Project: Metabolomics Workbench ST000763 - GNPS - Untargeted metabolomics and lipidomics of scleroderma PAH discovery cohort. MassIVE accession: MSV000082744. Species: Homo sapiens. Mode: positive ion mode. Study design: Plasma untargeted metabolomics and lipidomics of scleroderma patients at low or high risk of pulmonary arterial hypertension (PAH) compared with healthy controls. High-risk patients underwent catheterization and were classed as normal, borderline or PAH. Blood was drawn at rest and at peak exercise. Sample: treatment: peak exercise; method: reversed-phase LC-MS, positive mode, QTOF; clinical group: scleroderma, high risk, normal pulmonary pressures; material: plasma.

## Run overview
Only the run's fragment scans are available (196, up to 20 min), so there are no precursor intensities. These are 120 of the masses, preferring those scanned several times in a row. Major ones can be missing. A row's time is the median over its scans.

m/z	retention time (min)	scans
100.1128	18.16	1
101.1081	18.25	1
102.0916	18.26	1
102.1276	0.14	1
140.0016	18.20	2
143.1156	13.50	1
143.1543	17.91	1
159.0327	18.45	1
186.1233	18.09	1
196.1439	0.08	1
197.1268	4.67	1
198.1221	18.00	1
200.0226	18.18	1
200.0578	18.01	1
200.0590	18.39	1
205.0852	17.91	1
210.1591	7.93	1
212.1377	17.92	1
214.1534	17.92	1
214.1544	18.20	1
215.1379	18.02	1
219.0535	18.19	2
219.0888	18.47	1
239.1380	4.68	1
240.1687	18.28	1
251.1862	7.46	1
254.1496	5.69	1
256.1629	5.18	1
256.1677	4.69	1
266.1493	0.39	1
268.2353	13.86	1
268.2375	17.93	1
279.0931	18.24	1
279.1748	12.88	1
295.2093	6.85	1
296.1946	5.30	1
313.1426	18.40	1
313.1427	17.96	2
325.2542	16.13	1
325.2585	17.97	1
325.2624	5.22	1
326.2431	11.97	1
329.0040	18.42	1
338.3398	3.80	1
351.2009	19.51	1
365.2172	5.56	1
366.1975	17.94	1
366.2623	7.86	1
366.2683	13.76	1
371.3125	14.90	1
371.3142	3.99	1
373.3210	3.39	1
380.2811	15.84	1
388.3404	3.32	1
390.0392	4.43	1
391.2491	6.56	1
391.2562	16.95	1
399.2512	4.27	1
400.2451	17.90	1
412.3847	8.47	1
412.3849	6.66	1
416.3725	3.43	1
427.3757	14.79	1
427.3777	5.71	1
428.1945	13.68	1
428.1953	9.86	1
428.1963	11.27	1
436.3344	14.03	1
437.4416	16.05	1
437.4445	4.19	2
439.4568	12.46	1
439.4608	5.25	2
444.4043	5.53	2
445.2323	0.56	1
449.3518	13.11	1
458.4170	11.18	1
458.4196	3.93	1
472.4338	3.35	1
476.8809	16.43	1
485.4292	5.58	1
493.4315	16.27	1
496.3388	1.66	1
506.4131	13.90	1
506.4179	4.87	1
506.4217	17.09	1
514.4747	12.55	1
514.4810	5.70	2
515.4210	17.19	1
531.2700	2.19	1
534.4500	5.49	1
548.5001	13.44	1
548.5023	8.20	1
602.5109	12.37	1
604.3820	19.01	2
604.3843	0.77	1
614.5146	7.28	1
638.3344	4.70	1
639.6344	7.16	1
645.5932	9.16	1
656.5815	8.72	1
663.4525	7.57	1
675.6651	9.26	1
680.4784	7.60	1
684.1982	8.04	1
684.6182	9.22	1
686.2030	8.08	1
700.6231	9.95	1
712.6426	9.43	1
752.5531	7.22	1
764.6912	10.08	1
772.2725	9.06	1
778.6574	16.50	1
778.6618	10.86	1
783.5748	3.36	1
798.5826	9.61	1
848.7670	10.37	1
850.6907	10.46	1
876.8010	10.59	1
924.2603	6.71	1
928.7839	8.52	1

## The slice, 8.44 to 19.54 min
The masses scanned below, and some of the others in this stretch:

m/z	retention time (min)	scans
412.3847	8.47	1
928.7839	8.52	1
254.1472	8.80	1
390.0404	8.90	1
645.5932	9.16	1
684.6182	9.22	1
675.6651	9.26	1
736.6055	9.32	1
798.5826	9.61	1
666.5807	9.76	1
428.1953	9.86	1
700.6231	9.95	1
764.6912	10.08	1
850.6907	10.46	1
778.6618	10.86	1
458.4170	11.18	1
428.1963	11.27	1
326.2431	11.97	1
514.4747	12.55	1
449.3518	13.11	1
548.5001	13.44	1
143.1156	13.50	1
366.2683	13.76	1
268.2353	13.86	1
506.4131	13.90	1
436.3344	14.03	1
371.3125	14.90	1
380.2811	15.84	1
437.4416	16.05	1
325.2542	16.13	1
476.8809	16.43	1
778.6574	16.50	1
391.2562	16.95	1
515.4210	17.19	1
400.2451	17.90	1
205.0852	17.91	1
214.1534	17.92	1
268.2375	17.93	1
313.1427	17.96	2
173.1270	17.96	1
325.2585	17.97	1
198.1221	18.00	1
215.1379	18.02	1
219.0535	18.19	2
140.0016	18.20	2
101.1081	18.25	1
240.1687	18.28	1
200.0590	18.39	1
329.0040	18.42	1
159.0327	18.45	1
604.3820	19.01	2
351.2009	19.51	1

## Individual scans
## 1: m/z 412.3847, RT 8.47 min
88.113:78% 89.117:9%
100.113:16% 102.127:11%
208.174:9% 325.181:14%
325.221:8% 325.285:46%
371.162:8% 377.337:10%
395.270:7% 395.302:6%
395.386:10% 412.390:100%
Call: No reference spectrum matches. Formula: undetermined. By mass alone: 102.127 C6H16N+, 100.113 C6H14N+, 88.113 C5H14N+.

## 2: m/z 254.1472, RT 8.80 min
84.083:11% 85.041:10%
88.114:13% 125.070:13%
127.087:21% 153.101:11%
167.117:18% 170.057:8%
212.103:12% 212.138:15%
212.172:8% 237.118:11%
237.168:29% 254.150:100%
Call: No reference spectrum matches. Formula: undetermined. Losses from the precursor: C2H2O to 212.138.

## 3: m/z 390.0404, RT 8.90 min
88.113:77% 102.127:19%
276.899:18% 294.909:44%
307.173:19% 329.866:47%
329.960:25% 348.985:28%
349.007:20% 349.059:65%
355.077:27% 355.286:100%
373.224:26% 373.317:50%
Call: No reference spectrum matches. Formula: undetermined. By mass alone: 88.113 C5H14N+.

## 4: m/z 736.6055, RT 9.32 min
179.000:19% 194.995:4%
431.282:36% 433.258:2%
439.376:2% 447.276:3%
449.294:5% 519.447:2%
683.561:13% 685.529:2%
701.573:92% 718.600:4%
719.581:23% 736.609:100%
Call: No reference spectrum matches. Formula: undetermined. Losses from the precursor: NH3 to 719.581, H2O + NH3 to 701.573.

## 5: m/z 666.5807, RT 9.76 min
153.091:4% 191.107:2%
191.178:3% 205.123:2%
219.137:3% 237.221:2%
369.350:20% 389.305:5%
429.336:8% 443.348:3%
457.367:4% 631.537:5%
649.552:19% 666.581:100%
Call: C44H76NO3+; most likely C44H72O3 as [M+NH4]+. No structure assigned. Confidence 0.85.
Structure candidates for C44H72O3 [M+NH4]+, most likely first: CCCCCCCCCCCCCCCC(=O)Oc1cc2c(c(C)c1C)OC(C)(CCC=C(C)CCC=C(C)CCC=C(C)C)CC2 (in silico) (0.18); none of these (0.82)
Peak formulas, by exact mass: 153.091: C9H13O2+; 191.107: C12H15O2+; 205.123: C13H17O2+; 219.137: C14H19O2+; 237.221: C16H29O+; 369.350: C27H45+; 389.305: C25H41O3+; 429.336: C28H45O3+; 457.367: C30H49O3+; 649.552: C44H73O3+ loss of NH3; 666.581: C44H76NO3+ (precursor)

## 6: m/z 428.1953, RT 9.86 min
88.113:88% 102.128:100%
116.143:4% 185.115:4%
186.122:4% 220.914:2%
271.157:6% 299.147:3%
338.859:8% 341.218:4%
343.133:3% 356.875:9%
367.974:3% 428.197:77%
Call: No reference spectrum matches. Formula: undetermined. By mass alone: 102.128 C6H16N+, 88.113 C5H14N+.

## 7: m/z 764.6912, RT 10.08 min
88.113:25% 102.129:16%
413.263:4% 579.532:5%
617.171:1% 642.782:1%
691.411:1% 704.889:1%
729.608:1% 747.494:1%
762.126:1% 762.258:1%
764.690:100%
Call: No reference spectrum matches. Formula: undetermined. By mass alone: 102.129 C6H16N+, 88.113 C5H14N+.

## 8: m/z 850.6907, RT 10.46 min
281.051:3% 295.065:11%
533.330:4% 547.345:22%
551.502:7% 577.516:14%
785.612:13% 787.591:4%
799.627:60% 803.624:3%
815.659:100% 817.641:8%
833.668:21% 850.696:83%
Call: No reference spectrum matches. Formula: undetermined. Losses from the precursor: NH3 to 833.668, H2O + NH3 to 815.659.

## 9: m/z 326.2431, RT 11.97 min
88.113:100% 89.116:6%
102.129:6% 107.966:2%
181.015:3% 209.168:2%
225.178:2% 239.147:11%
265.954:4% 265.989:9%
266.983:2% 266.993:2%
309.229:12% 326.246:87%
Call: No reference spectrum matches. Formula: undetermined. By mass alone: 102.129 C6H16N+, 88.113 C5H14N+.

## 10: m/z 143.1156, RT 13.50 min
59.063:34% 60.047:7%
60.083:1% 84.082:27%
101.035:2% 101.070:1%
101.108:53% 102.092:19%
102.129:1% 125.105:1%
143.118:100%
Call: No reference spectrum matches. Formula: undetermined. By mass alone: 101.108 C5H13N2+.

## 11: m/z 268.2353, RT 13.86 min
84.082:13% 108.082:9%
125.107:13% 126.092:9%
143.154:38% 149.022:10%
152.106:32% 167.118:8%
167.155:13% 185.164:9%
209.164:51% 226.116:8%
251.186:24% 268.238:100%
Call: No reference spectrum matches. Formula: undetermined. By mass alone: 143.154 C8H19N2+.

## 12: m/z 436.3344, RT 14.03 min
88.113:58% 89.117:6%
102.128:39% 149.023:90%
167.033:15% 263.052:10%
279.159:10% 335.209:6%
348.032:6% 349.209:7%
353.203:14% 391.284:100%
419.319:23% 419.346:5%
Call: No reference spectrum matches. Formula: undetermined. By mass alone: 102.128 C6H16N+, 88.113 C5H14N+.

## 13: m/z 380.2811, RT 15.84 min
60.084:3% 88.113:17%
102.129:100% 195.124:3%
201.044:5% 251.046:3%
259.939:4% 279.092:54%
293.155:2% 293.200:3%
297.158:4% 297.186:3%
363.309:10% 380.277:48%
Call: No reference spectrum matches. Formula: undetermined. By mass alone: 102.129 C6H16N+, 88.113 C5H14N+.

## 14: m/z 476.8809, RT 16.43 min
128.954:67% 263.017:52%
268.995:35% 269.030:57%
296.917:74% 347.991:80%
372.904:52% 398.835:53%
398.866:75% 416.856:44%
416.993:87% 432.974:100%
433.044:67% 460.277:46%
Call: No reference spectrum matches. Formula: undetermined. Losses from the precursor: C6H6 to 398.835.

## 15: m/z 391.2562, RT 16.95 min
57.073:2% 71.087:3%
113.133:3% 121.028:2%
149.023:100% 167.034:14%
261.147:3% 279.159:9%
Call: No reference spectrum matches. Candidate ion formulas, none certain: C22H35N2O4+ 0.14.

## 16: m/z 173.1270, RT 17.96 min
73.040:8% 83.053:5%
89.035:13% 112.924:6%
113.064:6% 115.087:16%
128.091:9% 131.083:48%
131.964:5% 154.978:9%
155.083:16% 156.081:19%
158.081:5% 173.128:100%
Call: Best ion formula, uncertain: C8H17N2O2+. The call may need more than this one scan.

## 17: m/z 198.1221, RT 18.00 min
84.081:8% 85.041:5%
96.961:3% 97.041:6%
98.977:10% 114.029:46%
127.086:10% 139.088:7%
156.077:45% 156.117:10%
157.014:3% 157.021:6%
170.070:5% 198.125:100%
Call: C9H16N3O2+; most likely C9H15N3O2 as [M+H]+. No structure assigned. Confidence 0.81.
Peak formulas, by exact mass: 84.081: C5H10N+; 97.041: C4H5N2O+; 114.029: C3H4N3O2+ loss of C6H12; 127.086: C6H11N2O+ loss of C3H5NO; 156.077: C6H10N3O2+ loss of C3H6; 198.125: C9H16N3O2+ (precursor)

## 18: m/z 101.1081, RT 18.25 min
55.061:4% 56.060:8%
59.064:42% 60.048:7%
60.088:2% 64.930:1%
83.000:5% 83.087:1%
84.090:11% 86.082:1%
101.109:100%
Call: Best ion formula, uncertain: C5H13N2+. Possibly formed in the source.

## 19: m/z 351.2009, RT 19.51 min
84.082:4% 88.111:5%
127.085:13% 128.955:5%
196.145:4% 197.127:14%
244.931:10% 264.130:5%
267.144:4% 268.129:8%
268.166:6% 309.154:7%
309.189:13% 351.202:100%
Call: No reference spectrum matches. Formula: undetermined. Losses from the precursor: C2H2O to 309.189, C3H6 to 309.154. By mass alone: 88.111 C5H14N+.

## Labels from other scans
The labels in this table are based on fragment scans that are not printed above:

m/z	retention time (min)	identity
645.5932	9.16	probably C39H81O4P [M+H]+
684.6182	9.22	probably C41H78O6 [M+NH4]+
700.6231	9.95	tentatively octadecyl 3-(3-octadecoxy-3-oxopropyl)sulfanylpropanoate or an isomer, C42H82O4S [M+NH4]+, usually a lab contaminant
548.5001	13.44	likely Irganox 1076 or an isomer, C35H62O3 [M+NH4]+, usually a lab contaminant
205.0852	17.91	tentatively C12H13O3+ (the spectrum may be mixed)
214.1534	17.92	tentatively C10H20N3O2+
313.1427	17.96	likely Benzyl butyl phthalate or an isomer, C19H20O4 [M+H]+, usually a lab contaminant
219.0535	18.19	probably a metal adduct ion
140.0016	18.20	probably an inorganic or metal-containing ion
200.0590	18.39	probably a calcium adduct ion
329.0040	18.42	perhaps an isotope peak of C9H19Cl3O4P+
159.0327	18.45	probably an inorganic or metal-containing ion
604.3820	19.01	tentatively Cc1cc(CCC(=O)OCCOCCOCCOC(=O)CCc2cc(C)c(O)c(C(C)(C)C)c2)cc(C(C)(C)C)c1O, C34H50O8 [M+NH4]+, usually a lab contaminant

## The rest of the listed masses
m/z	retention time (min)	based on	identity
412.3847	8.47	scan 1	no label
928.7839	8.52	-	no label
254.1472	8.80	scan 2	no label
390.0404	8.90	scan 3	no label
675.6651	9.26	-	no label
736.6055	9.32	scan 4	no label
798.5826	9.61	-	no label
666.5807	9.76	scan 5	probably C44H72O3 [M+NH4]+
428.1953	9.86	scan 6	no label
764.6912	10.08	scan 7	no label
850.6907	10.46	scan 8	no label
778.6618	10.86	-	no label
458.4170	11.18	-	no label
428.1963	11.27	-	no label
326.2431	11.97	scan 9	no label
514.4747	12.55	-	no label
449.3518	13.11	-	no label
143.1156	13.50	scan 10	no label
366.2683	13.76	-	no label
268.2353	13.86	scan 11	no label
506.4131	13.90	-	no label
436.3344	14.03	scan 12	no label
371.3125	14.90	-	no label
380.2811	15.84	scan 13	no label
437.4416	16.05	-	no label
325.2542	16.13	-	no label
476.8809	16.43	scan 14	no label
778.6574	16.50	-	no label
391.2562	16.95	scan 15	no label
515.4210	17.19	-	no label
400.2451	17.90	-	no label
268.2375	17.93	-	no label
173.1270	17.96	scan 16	tentatively C8H17N2O2+
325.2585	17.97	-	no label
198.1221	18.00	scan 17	probably C9H15N3O2 [M+H]+
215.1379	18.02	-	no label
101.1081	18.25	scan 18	tentatively C5H13N2+
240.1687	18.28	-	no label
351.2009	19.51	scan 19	no label